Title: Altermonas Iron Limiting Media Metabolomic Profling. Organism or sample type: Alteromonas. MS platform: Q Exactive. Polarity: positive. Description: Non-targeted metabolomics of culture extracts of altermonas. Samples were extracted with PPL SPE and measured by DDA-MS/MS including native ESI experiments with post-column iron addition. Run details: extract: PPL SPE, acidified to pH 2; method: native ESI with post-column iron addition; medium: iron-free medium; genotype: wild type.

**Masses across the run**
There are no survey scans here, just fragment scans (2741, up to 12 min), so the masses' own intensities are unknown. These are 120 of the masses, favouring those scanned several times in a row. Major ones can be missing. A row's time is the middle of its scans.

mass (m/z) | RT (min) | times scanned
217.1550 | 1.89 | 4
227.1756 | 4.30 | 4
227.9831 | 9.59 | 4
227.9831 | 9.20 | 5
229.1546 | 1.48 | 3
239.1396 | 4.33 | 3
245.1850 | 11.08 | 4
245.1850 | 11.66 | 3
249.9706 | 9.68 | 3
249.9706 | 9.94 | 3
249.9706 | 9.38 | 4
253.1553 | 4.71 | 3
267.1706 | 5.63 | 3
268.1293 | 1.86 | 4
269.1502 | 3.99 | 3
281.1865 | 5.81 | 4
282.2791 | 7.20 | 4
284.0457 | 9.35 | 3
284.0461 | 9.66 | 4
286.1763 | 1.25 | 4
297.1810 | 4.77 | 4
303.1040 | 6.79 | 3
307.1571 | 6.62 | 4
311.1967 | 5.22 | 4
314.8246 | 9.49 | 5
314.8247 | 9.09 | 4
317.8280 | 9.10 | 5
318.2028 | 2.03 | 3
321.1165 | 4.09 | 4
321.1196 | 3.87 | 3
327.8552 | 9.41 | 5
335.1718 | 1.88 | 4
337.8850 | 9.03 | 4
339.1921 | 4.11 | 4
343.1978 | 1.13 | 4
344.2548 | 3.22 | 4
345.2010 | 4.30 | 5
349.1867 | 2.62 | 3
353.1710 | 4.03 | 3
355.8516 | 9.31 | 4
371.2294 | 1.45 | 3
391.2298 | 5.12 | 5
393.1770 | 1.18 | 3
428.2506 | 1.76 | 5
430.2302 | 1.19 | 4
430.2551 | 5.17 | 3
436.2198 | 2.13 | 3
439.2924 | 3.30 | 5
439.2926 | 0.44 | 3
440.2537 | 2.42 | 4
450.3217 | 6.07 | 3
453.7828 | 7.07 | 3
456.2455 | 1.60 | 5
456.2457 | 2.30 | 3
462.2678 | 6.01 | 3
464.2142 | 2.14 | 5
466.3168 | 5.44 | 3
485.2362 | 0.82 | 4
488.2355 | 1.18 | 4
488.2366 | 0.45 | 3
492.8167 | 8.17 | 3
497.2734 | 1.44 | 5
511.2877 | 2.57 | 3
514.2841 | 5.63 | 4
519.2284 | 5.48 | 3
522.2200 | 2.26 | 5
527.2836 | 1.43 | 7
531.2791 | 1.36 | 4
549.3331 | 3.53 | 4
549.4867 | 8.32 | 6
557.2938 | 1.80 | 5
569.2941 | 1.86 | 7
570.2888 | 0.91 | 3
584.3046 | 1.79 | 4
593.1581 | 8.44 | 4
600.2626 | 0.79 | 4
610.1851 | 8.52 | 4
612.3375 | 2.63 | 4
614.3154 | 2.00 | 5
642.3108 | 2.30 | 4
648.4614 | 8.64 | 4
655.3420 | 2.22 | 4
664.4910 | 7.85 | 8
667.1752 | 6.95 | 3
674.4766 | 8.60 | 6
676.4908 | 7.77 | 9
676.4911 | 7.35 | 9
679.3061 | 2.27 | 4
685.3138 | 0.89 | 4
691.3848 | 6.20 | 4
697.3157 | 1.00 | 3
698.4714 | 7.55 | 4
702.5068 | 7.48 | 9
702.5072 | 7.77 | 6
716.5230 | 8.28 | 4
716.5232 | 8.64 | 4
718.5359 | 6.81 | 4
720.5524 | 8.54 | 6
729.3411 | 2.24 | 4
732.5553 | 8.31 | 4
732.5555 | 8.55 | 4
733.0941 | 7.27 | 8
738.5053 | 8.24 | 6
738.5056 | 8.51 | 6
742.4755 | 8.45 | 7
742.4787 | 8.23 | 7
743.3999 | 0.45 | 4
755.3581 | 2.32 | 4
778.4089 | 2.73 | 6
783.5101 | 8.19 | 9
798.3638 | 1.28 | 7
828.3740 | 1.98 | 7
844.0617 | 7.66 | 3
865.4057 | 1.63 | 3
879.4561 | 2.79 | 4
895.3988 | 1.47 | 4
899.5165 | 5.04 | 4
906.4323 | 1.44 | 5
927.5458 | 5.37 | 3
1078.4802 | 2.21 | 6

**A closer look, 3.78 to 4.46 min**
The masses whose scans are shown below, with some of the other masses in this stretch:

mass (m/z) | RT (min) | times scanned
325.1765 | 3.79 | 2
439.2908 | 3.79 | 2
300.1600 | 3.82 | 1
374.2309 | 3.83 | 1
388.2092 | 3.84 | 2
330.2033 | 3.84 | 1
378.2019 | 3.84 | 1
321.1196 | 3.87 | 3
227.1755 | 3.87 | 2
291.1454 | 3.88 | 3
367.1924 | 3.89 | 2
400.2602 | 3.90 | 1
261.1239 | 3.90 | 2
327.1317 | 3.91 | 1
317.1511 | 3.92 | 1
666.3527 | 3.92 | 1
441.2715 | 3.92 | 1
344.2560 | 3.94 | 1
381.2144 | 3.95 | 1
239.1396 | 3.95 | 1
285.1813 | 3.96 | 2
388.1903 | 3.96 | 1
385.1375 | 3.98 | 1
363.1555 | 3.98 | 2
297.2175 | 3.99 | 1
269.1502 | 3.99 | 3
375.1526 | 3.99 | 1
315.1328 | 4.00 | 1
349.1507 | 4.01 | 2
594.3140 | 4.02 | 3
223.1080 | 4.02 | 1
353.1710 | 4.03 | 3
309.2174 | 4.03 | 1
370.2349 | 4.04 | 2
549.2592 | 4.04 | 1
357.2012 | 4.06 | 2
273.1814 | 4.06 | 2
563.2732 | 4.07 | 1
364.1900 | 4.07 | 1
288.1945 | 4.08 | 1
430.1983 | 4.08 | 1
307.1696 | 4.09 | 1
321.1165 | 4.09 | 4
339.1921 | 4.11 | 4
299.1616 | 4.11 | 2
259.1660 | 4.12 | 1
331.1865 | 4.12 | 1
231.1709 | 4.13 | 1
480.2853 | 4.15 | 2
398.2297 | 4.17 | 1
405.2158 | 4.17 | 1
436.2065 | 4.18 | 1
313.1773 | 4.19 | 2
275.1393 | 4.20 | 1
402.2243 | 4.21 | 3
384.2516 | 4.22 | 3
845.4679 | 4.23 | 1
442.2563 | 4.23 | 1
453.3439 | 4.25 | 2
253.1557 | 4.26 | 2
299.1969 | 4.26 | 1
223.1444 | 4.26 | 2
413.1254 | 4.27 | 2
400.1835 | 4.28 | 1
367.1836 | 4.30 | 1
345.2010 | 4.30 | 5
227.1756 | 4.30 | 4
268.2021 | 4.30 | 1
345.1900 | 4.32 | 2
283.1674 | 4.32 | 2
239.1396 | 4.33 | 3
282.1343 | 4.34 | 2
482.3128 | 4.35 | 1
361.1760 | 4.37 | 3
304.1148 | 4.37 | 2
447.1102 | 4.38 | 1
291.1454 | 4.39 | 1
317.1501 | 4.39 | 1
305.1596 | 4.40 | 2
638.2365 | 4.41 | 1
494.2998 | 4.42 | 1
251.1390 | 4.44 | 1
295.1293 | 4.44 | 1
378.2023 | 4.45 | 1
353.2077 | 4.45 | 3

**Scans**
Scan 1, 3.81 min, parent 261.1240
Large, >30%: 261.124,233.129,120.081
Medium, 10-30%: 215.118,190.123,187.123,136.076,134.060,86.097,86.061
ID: Composition C14H17N2O3+; not identified further. Likely class: Carboxylic acids and derivatives.
Annotated peaks:
  m/z 261.124 C14H17N2O3+ (precursor)
  m/z 233.129 C13H17N2O2+ (loss of CO)
  m/z 215.118 C13H15N2O+ (loss of CH2O2)
  m/z 190.123 C12H16NO+ (loss of C2HNO2)
  m/z 187.123 C12H15N2+ (loss of C2H2O3)
  m/z 136.076 C8H10NO+ (loss of C6H7NO2)
  m/z 134.060 C8H8NO+ (loss of C6H9NO2)
  m/z 120.081 C8H10N+ (loss of C6H7NO3)
  m/z 86.097 C5H12N+ (loss of C9H5NO3)
  m/z 86.061 C4H8NO+ (loss of C10H9NO2)

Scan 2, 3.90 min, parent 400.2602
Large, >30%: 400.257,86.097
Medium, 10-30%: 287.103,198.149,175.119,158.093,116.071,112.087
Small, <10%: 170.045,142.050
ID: Small ions: 158.093 C6H12N3O2+, 142.050 C6H8NO3+, 116.071 C5H10NO2+, 86.097 C5H12N+. Possible markers: 86.097 (leucine or isoleucine immonium). Formula: undetermined. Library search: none.

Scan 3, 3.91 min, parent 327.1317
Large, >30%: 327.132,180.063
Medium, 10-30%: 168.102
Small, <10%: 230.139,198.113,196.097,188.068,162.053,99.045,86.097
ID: Ion C16H20N2NaO4+, likely [M+Na]+ of C16H20N2O4; structure open.
Annotated peaks:
  m/z 327.132 C16H20N2NaO4+ (precursor)
  m/z 198.113 C10H16NO3+ (loss of C6H4NNaO)
  m/z 196.097 C10H14NO3+ (loss of C6H6NNaO)
  m/z 180.063 C7H11NNaO3+ (loss of C9H9NO)
  m/z 168.102 C9H14NO2+ (loss of C7H6NNaO2)
  m/z 162.053 C7H9NNaO2+ (loss of C9H11NO2)
  m/z 99.045 C5H7O2+
  m/z 86.097 C5H12N+

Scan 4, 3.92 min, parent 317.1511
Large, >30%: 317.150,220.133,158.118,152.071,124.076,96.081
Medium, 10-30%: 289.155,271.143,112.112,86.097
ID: Ranked ion formulas (unconfirmed): C17H21N2O4+ 0.73. If right, neutral C17H20N2O4, [M+H]+. Assuming C17H21N2O4+: assigned product ions: 289.155 C16H21N2O3+, 271.143 C16H19N2O2+, 220.133 C13H18NO2+, 158.118 C8H16NO2+, 152.071 C8H10NO2+, 124.076 C7H10NO+, 112.112 C7H14N+, 96.081 C6H10N+, 86.097 C5H12N+. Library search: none.

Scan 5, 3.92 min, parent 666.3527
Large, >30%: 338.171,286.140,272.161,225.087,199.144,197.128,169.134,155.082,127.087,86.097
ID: Small ions: 169.134 C9H17N2O+, 155.082 C7H11N2O2+, 127.087 C6H11N2O+, 86.097 C5H12N+. Possible markers: 86.097 (leucine or isoleucine immonium). Formula: undetermined. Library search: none.

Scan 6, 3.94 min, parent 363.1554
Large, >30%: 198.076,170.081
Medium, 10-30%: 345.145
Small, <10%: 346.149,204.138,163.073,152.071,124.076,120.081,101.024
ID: Ion C18H23N2O6+, likely [M+H]+ of C18H22N2O6; structure open. Likely class: Carboxylic acids and derivatives.
Structure candidates for C18H22N2O6 [M+H]+, most likely first:
  O=C(O)CCC(=O)N1CCCC1C(=O)NC(Cc1ccccc1)C(=O)O (in silico) 19%
  something else 81%
Annotated peaks:
  m/z 345.145 C18H21N2O5+ (loss of H2O)
  m/z 204.138 C13H18NO+ (loss of C5H5NO5)
  m/z 198.076 C9H12NO4+ (loss of C9H11NO2)
  m/z 170.081 C8H12NO3+ (loss of C10H11NO3)
  m/z 124.076 C7H10NO+
  m/z 101.024 C4H5O3+

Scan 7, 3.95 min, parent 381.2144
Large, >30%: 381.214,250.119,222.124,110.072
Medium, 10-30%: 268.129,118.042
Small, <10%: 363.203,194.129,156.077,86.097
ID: Ion C18H29N4O5+, likely [M+H]+ of C18H28N4O5; structure open.
Annotated peaks:
  m/z 381.214 C18H29N4O5+ (precursor)
  m/z 268.129 C12H18N3O4+ (loss of C6H11NO)
  m/z 250.119 C12H16N3O3+ (loss of C6H13NO2)
  m/z 222.124 C11H16N3O2+ (loss of C7H13NO3)
  m/z 118.042 C8H6O+•
  m/z 110.072 C5H8N3+
  m/z 86.097 C5H12N+

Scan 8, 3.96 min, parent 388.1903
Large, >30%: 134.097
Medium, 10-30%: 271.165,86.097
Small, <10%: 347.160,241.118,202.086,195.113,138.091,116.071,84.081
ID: Ranked ion formulas (unconfirmed): C17H30N3O5S+ 0.75. If right, neutral C17H29N3O5S, [M+H]+. Assuming C17H30N3O5S+: fragment formulas: 271.165 C13H23N2O4+, 241.118 C11H17N2O4+, 202.086 C12H12NO2+, 195.113 C10H15N2O2+, 138.091 C8H12NO+, 134.097 C9H12N+, 116.071 C5H10NO2+, 86.097 C5H12N+, 84.081 C5H10N+. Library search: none.

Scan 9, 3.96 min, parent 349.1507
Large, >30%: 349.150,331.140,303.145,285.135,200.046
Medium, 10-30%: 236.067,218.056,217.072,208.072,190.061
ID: Ion formula probably C16H21N4O5+.
Annotated peaks:
  m/z 349.150 C16H21N4O5+ (precursor)
  m/z 331.140 C16H19N4O4+ (loss of H2O)
  m/z 303.145 C15H19N4O3+ (loss of CH2O2)
  m/z 285.135 C15H17N4O2+ (loss of CH2O2 + H2O)
  m/z 236.067 C10H10N3O4+ (loss of C6H11NO)
  m/z 218.056 C10H8N3O3+ (loss of C6H13NO2)
  m/z 217.072 C10H9N4O2+ (loss of C6H12O3)
  m/z 208.072 C9H10N3O3+ (loss of C7H11NO2)
  m/z 200.046 C10H6N3O2+ (loss of C6H15NO3)
  m/z 190.061 C9H8N3O2+ (loss of C7H13NO3)

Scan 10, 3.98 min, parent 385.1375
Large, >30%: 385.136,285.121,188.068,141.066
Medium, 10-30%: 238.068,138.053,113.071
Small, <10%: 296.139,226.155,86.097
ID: Appears at about the same time as scan 6, and together they fit one molecule, C18H22N2O6, as [M+H]+ there and [M+Na]+ here. The ion is then C18H22N2NaO6+.
Annotated peaks:
  m/z 385.136 C18H22N2NaO6+ (precursor)
  m/z 285.121 C14H18N2NaO3+ (loss of C4H4O3)
  m/z 238.068 C9H13NNaO5+ (loss of C9H9NO)
  m/z 188.068 C9H11NNaO2+ (loss of C9H11NO4)
  m/z 141.066 C6H9N2O2+
  m/z 138.053 C5H9NNaO2+
  m/z 113.071 C5H9N2O+
  m/z 86.097 C5H12N+

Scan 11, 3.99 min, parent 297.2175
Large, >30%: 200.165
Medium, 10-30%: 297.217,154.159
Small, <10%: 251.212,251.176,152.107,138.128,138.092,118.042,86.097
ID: Ion C16H29N2O3+, likely [M+H]+ of C16H28N2O3; structure open. Likely class: Carboxylic acids and derivatives.
Annotated peaks:
  m/z 297.217 C16H29N2O3+ (precursor)
  m/z 251.212 C15H27N2O+ (loss of CH2O2)
  m/z 200.165 C11H22NO2+ (loss of C5H7NO)
  m/z 154.159 C10H20N+ (loss of C6H9NO3)
  m/z 138.128 C9H16N+ (loss of C7H13NO3)
  m/z 86.097 C5H12N+

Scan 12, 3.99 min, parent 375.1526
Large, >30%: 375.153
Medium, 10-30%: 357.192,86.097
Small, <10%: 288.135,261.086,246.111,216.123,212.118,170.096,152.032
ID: Composition C17H24N2NaO6+; not identified further. Another ion of the same compound would help confirm this.
Annotated peaks:
  m/z 375.153 C17H24N2NaO6+ (precursor)
  m/z 261.086 C11H14N2NaO4+ (loss of C6H10O2)
  m/z 246.111 C12H17NNaO3+ (loss of C5H7NO3)
  m/z 216.123 C10H18NO4+ (loss of C7H6NNaO2)
  m/z 212.118 C13H17NaO+•
  m/z 170.096 C12H12N+
  m/z 152.032 C5H7NNaO3+
  m/z 86.097 C5H12N+

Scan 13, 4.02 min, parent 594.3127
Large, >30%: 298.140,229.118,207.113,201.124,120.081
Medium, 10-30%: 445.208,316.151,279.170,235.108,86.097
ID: Ion C28H44N5O9+, likely [M+H]+ of C28H43N5O9; structure open.
Annotated peaks:
  m/z 445.208 C22H29N4O6+ (loss of C6H15NO3)
  m/z 316.151 C13H22N3O6+
  m/z 298.140 C13H20N3O5+
  m/z 279.170 C15H23N2O3+
  m/z 235.108 C12H15N2O3+
  m/z 229.118 C10H17N2O4+
  m/z 207.113 C11H15N2O2+
  m/z 201.124 C9H17N2O3+
  m/z 120.081 C8H10N+
  m/z 86.097 C5H12N+

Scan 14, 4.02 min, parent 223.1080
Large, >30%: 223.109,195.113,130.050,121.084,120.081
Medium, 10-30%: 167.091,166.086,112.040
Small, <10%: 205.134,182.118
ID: Composition C11H15N2O3+; not identified further.
Annotated peaks:
  m/z 223.109 C11H15N2O3+ (precursor)
  m/z 195.113 C10H15N2O2+ (loss of CO)
  m/z 166.086 C9H12NO2+ (loss of C2H3NO)
  m/z 130.050 C5H8NO3+ (loss of C6H7N)
  m/z 120.081 C8H10N+ (loss of C3H5NO3)
  m/z 112.040 C5H6NO2+ (loss of C6H9NO)

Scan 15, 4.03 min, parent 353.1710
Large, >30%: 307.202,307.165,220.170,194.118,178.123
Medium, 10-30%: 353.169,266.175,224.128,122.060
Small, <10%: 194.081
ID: Composition C17H25N2O6+; not identified further. This scan alone may not settle the call.
Annotated peaks:
  m/z 353.169 C17H25N2O6+ (precursor)
  m/z 307.165 C16H23N2O4+ (loss of CH2O2)
  m/z 266.175 C15H24NO3+ (loss of C2HNO3)
  m/z 224.128 C12H18NO3+ (loss of C5H7NO3)
  m/z 220.170 C14H22NO+ (loss of C3H3NO5)
  m/z 194.118 C11H16NO2+ (loss of C6H9NO4)
  m/z 194.081 C10H12NO3+ (loss of C7H13NO3)
  m/z 178.123 C11H16NO+ (loss of C6H9NO5)
  m/z 122.060 C7H8NO+

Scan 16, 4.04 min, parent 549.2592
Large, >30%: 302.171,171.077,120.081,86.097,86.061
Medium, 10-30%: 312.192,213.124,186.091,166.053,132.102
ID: Small ions: 171.077 C7H11N2O3+, 132.102 C6H14NO2+, 120.081 C8H10N+, 86.097 C5H12N+, 86.061 C4H8NO+. Possible markers: 120.081 (phenylalanine immonium), 86.097 (leucine or isoleucine immonium). Ranked ion formulas (unconfirmed): C23H41N4O9S+ 0.11. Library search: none.

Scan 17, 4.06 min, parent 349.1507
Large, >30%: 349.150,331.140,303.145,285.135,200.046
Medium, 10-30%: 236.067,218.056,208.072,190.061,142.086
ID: Ion formula probably C16H21N4O5+.
Annotated peaks:
  m/z 349.150 C16H21N4O5+ (precursor)
  m/z 331.140 C16H19N4O4+ (loss of H2O)
  m/z 303.145 C15H19N4O3+ (loss of CH2O2)
  m/z 285.135 C15H17N4O2+ (loss of CH2O2 + H2O)
  m/z 236.067 C10H10N3O4+ (loss of C6H11NO)
  m/z 218.056 C10H8N3O3+ (loss of C6H13NO2)
  m/z 208.072 C9H10N3O3+ (loss of C7H11NO2)
  m/z 200.046 C10H6N3O2+ (loss of C6H15NO3)
  m/z 190.061 C9H8N3O2+ (loss of C7H13NO3)
  m/z 142.086 C7H12NO2+

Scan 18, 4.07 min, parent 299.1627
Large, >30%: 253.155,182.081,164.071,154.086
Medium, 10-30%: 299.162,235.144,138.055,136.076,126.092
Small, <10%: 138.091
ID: Small ions: 138.091 C8H12NO+, 136.076 C8H10NO+, 126.092 C7H12NO+. Formula: undetermined. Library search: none.

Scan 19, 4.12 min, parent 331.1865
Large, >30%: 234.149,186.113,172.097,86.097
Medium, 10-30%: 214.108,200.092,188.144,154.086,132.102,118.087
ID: Ion C15H27N2O6+, likely [M+H]+ of C15H26N2O6; structure open. Likely class: Carboxylic acids and derivatives.
Structure candidates for C15H26N2O6 [M+H]+, most likely first:
  CCC(C)C(NC(=O)C(NC(=O)CCC(=O)O)C(C)C)C(=O)O (in silico) 6%
  CC(C)CC(NC(=O)C(NC(=O)CCC(=O)O)C(C)C)C(=O)O (in silico) 4%
  something else 90%
Annotated peaks:
  m/z 234.149 C14H20NO2+
  m/z 214.108 C10H16NO4+ (loss of C5H11NO2)
  m/z 200.092 C9H14NO4+ (loss of C6H13NO2)
  m/z 188.144 C13H18N+
  m/z 186.113 C9H16NO3+ (loss of C6H11NO3)
  m/z 172.097 C8H14NO3+ (loss of C7H13NO3)
  m/z 154.086 C8H12NO2+ (loss of C7H15NO4)
  m/z 132.102 C6H14NO2+ (loss of C9H13NO4)
  m/z 118.087 C5H12NO2+
  m/z 86.097 C5H12N+

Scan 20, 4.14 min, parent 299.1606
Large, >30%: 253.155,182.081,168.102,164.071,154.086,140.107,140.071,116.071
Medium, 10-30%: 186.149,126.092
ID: Ion C14H23N2O5+, likely [M+H]+ of C14H22N2O5; structure open.
Annotated peaks:
  m/z 253.155 C13H21N2O3+ (loss of CH2O2)
  m/z 186.149 C10H20NO2+ (loss of C4H3NO3)
  m/z 182.081 C9H12NO3+ (loss of C5H11NO2)
  m/z 168.102 C9H14NO2+ (loss of C5H9NO3)
  m/z 164.071 C9H10NO2+ (loss of C5H13NO3)
  m/z 154.086 C8H12NO2+ (loss of C6H11NO3)
  m/z 140.107 C8H14NO+ (loss of C6H9NO4)
  m/z 140.071 C7H10NO2+ (loss of C7H13NO3)
  m/z 126.092 C7H12NO+ (loss of C7H11NO4)
  m/z 116.071 C5H10NO2+ (loss of C9H13NO3)

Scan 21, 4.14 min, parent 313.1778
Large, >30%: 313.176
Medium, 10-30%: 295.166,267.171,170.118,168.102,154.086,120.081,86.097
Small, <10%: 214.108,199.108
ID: Ion formula probably C15H25N2O5+.
Annotated peaks:
  m/z 313.176 C15H25N2O5+ (precursor)
  m/z 295.166 C15H23N2O4+ (loss of H2O)
  m/z 267.171 C14H23N2O3+ (loss of CH2O2)
  m/z 214.108 C10H16NO4+ (loss of C5H9NO)
  m/z 199.108 C9H15N2O3+ (loss of C6H10O2)
  m/z 170.118 C9H16NO2+ (loss of C6H9NO3)
  m/z 168.102 C9H14NO2+ (loss of C6H11NO3)
  m/z 154.086 C8H12NO2+ (loss of C7H13NO3)
  m/z 120.081 C8H10N+ (loss of C7H15NO5)
  m/z 86.097 C5H12N+

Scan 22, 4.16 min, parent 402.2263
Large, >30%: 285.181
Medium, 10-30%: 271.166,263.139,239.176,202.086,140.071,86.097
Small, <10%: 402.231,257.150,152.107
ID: Small ions: 152.107 C9H14NO+, 140.071 C7H10NO2+, 86.097 C5H12N+. Formula: undetermined. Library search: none.

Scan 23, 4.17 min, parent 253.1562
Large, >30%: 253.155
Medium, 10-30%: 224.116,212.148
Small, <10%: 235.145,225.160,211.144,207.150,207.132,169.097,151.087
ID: Ion formula probably C13H21N2O3+.
Annotated peaks:
  m/z 253.155 C13H21N2O3+ (precursor)
  m/z 235.145 C13H19N2O2+ (loss of H2O)
  m/z 225.160 C12H21N2O2+ (loss of CO)
  m/z 224.116 C11H16N2O3+•
  m/z 211.144 C11H19N2O2+ (loss of C2H2O)
  m/z 207.150 C12H19N2O+ (loss of CH2O2)
  m/z 169.097 C8H13N2O2+ (loss of C5H8O)
  m/z 151.087 C8H11N2O+ (loss of C5H10O2)

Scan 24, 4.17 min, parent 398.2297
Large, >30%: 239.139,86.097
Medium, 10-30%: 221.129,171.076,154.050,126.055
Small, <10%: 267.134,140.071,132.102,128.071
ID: Ion C19H32N3O6+, likely [M+H]+ of C19H31N3O6; structure open. Likely class: Carboxylic acids and derivatives.
Annotated peaks:
  m/z 267.134 C13H19N2O4+ (loss of C6H13NO2)
  m/z 239.139 C12H19N2O3+ (loss of C7H13NO3)
  m/z 221.129 C12H17N2O2+ (loss of C7H15NO4)
  m/z 171.076 C7H11N2O3+
  m/z 154.050 C7H8NO3+
  m/z 140.071 C7H10NO2+
  m/z 132.102 C6H14NO2+
  m/z 128.071 C6H10NO2+
  m/z 126.055 C6H8NO2+
  m/z 86.097 C5H12N+

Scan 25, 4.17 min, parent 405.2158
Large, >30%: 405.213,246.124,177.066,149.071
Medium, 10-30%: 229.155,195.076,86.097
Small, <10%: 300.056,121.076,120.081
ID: Ion C20H29N4O5+, likely [M+H]+ of C20H28N4O5; structure open.
Annotated peaks:
  m/z 405.213 C20H29N4O5+ (precursor)
  m/z 246.124 C13H16N3O2+ (loss of C7H13NO3)
  m/z 229.155 C11H21N2O3+ (loss of C9H8N2O2)
  m/z 195.076 C9H11N2O3+
  m/z 177.066 C9H9N2O2+
  m/z 149.071 C8H9N2O+
  m/z 121.076 C7H9N2+
  m/z 120.081 C8H10N+
  m/z 86.097 C5H12N+

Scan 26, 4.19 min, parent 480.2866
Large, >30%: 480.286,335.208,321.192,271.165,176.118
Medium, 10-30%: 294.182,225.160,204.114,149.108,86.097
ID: Small ions: 149.108 C9H13N2+, 86.097 C5H12N+. Ranked ion formulas (unconfirmed): C28H38N3O4+ 0.48. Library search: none.

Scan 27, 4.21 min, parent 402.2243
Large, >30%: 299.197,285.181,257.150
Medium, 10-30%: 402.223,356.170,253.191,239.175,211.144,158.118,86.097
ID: Small ions: 158.118 C8H16NO2+, 86.097 C5H12N+. Possible markers: 86.097 (leucine or isoleucine immonium). Ranked ion formulas (unconfirmed): C18H32N3O7+ 0.48. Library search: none.

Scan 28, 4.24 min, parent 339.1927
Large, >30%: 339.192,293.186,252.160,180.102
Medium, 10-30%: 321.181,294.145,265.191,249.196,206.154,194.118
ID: Ion C17H27N2O5+, likely [M+H]+ of C17H26N2O5; structure open. Likely class: Carboxylic acids and derivatives.
Annotated peaks:
  m/z 339.192 C17H27N2O5+ (precursor)
  m/z 321.181 C17H25N2O4+ (loss of H2O)
  m/z 293.186 C16H25N2O3+ (loss of CH2O2)
  m/z 265.191 C15H25N2O2+ (loss of C2H2O3)
  m/z 252.160 C14H22NO3+ (loss of C3H5NO2)
  m/z 249.196 C15H25N2O+ (loss of C2H2O4)
  m/z 206.154 C13H20NO+ (loss of C4H7NO4)
  m/z 194.118 C11H16NO2+ (loss of C6H11NO3)
  m/z 180.102 C10H14NO2+ (loss of C7H13NO3)

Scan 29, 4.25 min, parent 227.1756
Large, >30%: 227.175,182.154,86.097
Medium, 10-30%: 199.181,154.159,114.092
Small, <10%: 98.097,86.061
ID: [M+H]+ of C12H22N2O2; a weak lead is Cyclo(L-leucyl-leucyl), CC(C)CC1NC(=O)C(CC(C)C)NC1=O or something close to it.
Structure candidates for C12H22N2O2 [M+H]+, most likely first:
  Cyclo(L-leucyl-leucyl), CC(C)CC1NC(=O)C(CC(C)C)NC1=O 50%
  Cyclo-(Leu-Ile), CCC(C)C1N=C(O)C(CC(C)C)N=C1O 4%
  something else 46%
Annotated peaks:
  m/z 227.175 C12H23N2O2+ (precursor)
  m/z 199.181 C11H23N2O+ (loss of CO)
  m/z 182.154 C11H20NO+ (loss of CH3NO)
  m/z 154.159 C10H20N+ (loss of C2H3NO2)
  m/z 114.092 C6H12NO+ (loss of C6H11NO)
  m/z 86.097 C5H12N+ (loss of C7H11NO2)

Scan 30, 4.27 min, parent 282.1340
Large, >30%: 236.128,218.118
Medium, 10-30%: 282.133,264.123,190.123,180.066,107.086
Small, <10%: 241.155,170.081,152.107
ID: Ion C14H20NO5+, likely [M+H]+ of C14H19NO5; structure open.
Annotated peaks:
  m/z 282.133 C14H20NO5+ (precursor)
  m/z 264.123 C14H18NO4+ (loss of H2O)
  m/z 236.128 C13H18NO3+ (loss of CH2O2)
  m/z 218.118 C13H16NO2+ (loss of CH2O2 + H2O)
  m/z 190.123 C12H16NO+ (loss of C2H4O4)
  m/z 180.066 C9H10NO3+ (loss of C5H10O2)
  m/z 170.081 C8H12NO3+ (loss of C6H8O2)
  m/z 152.107 C9H14NO+ (loss of C5H6O4)
  m/z 107.086 C8H11+ (loss of C6H9NO5)

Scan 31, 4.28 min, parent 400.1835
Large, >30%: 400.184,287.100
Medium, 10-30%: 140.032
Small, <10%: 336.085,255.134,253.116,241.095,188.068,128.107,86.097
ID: Ion C19H27N3NaO5+, likely [M+Na]+ of C19H27N3O5; structure open.
Annotated peaks:
  m/z 400.184 C19H27N3NaO5+ (precursor)
  m/z 287.100 C13H16N2NaO4+ (loss of C6H11NO)
  m/z 255.134 C12H19N2O4+ (loss of C7H8NNaO)
  m/z 253.116 C10H18N2NaO4+ (loss of C9H9NO)
  m/z 241.095 C12H14N2NaO2+ (loss of C7H13NO3)
  m/z 188.068 C9H11NNaO2+
  m/z 140.032 C4H7NNaO3+
  m/z 128.107 C7H14NO+
  m/z 86.097 C5H12N+

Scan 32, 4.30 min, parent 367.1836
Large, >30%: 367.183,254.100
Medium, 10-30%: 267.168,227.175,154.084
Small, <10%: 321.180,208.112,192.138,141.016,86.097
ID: Ion C16H28N2NaO6+, likely [M+Na]+ of C16H28N2O6; structure open.
Annotated peaks:
  m/z 367.183 C16H28N2NaO6+ (precursor)
  m/z 321.180 C15H26N2NaO4+ (loss of CH2O2)
  m/z 267.168 C12H24N2NaO3+ (loss of C4H4O3)
  m/z 254.100 C10H17NNaO5+ (loss of C6H11NO)
  m/z 227.175 C12H23N2O2+ (loss of C4H5NaO4)
  m/z 208.112 C15H14N+
  m/z 192.138 C12H18NO+ (loss of C4H10NNaO5)
  m/z 154.084 C6H13NNaO2+
  m/z 141.016 C4H6NaO4+
  m/z 86.097 C5H12N+

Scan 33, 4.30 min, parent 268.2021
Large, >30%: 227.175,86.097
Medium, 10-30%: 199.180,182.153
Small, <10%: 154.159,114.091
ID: Composition C14H26N3O2+; not identified further. Another ion of the same compound would help confirm this.
Annotated peaks:
  m/z 227.175 C12H23N2O2+ (loss of C2H3N)
  m/z 199.180 C11H23N2O+ (loss of C3H3NO)
  m/z 182.153 C11H20NO+ (loss of C3H6N2O)
  m/z 154.159 C10H20N+ (loss of C4H6N2O2)
  m/z 114.091 C6H12NO+ (loss of C8H14N2O)
  m/z 86.097 C5H12N+ (loss of C9H14N2O2)

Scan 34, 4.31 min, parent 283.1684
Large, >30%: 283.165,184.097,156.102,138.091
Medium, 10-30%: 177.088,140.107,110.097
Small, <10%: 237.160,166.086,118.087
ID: Small ions: 118.087 C5H12NO2+, 110.097 C7H12N+. Formula: undetermined. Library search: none.

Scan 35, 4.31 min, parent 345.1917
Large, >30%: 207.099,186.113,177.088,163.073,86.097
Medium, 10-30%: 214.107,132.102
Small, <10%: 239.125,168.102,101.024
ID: Small ions: 132.102 C6H14NO2+, 101.024 C4H5O3+, 86.097 C5H12N+. Possible markers: 86.097 (leucine or isoleucine immonium). Formula: undetermined. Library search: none.

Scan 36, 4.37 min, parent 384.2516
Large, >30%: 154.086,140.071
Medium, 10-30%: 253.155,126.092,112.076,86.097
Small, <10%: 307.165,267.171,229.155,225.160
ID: Ion formula probably C19H34N3O5+. This scan alone may not settle the call.
Annotated peaks:
  m/z 307.165 C16H23N2O4+
  m/z 267.171 C14H23N2O3+ (loss of C5H11NO2)
  m/z 253.155 C13H21N2O3+ (loss of C6H13NO2)
  m/z 229.155 C11H21N2O3+ (loss of C8H13NO2)
  m/z 225.160 C12H21N2O2+ (loss of C7H13NO3)
  m/z 154.086 C8H12NO2+
  m/z 140.071 C7H10NO2+
  m/z 126.092 C7H12NO+
  m/z 112.076 C6H10NO+
  m/z 86.097 C5H12N+

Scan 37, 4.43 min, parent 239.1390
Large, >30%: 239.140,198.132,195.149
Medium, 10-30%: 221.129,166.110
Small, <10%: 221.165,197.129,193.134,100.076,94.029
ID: Ion formula probably C12H19N2O3+.
Annotated peaks:
  m/z 239.140 C12H19N2O3+ (precursor)
  m/z 221.129 C12H17N2O2+ (loss of H2O)
  m/z 197.129 C10H17N2O2+ (loss of C2H2O)
  m/z 195.149 C11H19N2O+ (loss of CO2)
  m/z 193.134 C11H17N2O+ (loss of CH2O2)
  m/z 166.110 C9H14N2O+•
  m/z 100.076 C5H10NO+ (loss of C7H9NO2)
  m/z 94.029 C5H4NO+ (loss of C7H15NO2)

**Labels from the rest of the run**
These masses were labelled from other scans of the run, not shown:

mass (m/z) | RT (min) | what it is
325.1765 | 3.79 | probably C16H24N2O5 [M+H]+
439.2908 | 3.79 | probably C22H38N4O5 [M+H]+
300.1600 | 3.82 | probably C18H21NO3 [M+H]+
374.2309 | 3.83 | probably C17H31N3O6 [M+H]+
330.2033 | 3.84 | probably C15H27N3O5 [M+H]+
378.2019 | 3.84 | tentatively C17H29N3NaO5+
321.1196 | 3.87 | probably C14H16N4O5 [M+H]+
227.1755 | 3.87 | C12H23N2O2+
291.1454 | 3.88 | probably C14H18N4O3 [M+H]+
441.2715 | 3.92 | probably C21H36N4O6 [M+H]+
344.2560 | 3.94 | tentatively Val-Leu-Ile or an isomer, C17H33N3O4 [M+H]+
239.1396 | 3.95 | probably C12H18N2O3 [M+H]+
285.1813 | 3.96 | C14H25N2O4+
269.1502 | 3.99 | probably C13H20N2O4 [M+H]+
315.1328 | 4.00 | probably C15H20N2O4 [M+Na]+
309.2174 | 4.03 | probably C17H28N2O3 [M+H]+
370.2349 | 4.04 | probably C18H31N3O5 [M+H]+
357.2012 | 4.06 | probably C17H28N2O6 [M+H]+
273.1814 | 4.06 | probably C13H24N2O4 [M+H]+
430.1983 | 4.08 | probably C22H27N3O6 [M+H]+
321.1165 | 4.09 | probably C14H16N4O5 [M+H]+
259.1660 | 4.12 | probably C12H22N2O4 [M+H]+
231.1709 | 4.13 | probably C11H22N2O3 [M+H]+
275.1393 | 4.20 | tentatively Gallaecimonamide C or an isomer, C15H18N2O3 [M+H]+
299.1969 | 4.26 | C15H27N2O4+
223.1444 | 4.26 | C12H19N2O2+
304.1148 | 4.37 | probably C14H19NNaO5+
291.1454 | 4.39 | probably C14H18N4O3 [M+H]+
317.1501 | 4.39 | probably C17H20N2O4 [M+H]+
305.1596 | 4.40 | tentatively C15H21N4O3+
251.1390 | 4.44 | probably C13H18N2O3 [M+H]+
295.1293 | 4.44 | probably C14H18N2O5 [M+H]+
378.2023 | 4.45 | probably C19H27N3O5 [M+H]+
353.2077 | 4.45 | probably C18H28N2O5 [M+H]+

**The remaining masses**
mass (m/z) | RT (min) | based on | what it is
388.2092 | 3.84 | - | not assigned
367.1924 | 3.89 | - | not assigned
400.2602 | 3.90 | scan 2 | not assigned
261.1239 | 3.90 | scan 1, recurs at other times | C14H17N2O3+ (perhaps background, or a peak's tail)
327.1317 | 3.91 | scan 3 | probably C16H20N2O4 [M+Na]+
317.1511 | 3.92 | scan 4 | not assigned
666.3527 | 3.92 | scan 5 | not assigned
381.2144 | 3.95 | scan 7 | probably C18H28N4O5 [M+H]+
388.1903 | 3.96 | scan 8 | not assigned
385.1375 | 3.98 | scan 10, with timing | probably [M+Na]+ of the molecule that gives 363.1555 (C18H22N2O6)
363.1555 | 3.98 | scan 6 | probably C18H22N2O6 [M+H]+
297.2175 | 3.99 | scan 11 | probably C16H28N2O3 [M+H]+
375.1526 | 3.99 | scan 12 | probably C17H24N2NaO6+
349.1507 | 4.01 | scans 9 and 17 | tentatively C16H21N4O5+
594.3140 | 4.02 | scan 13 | probably C28H43N5O9 [M+H]+
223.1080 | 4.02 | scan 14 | C11H15N2O3+
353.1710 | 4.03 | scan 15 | probably C17H25N2O6+
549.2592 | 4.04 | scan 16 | not assigned
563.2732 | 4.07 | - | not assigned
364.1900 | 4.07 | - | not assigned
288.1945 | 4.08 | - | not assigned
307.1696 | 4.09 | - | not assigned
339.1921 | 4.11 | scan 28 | probably C17H26N2O5 [M+H]+
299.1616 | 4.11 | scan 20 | probably C14H22N2O5 [M+H]+
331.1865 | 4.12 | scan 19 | probably C15H26N2O6 [M+H]+
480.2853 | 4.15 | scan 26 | not assigned
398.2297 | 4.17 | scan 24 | probably C19H31N3O6 [M+H]+
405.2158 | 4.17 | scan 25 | probably C20H28N4O5 [M+H]+
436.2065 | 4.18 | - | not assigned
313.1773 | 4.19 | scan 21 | tentatively C15H25N2O5+
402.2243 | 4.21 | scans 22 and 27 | not assigned
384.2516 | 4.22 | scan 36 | tentatively C19H34N3O5+
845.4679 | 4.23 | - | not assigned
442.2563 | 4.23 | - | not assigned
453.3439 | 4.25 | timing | probably [2M+H]+ of the molecule that gives 227.1756 (tentatively Cyclo(L-leucyl-leucyl) or an isomer)
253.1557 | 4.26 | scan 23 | tentatively C13H21N2O3+
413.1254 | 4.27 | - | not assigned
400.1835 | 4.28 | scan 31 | probably C19H27N3O5 [M+Na]+
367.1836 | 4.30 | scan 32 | probably C16H28N2O6 [M+Na]+
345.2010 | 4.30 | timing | probably [M+H]+ of the molecule that gives 367.1836 (C16H28N2O6)
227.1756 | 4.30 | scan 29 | tentatively Cyclo(L-leucyl-leucyl) or an isomer, C12H22N2O2 [M+H]+
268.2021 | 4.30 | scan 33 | probably C14H26N3O2+
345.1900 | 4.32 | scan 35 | not assigned
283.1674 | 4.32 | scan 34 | not assigned
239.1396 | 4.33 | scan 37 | tentatively C12H19N2O3+
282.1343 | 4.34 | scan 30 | probably C14H19NO5 [M+H]+
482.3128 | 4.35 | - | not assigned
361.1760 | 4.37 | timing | probably [M+H-NH3]+ of the molecule that gives 378.2023 (C19H27N3O5)
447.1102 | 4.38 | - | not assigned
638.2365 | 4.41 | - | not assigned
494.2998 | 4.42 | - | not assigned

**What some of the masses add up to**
- At 3.98 min, 2 masses probably come from one molecule, C18H22N2O6: 363.1555 [M+H]+ and 385.1375 [M+Na]+.
- At 4.30 min, 2 masses probably come from one molecule, C16H28N2O6: 367.1836 [M+Na]+ and 345.2010 [M+H]+.
- At 4.30 min, 2 masses probably come from one molecule, tentatively Cyclo(L-leucyl-leucyl) or an isomer (C12H22N2O2): 227.1756 [M+H]+ and 453.3439 [2M+H]+.
- At 4.45 min, 2 masses probably come from one molecule, C19H27N3O5: 378.2023 [M+H]+ and 361.1760 [M+H-NH3]+.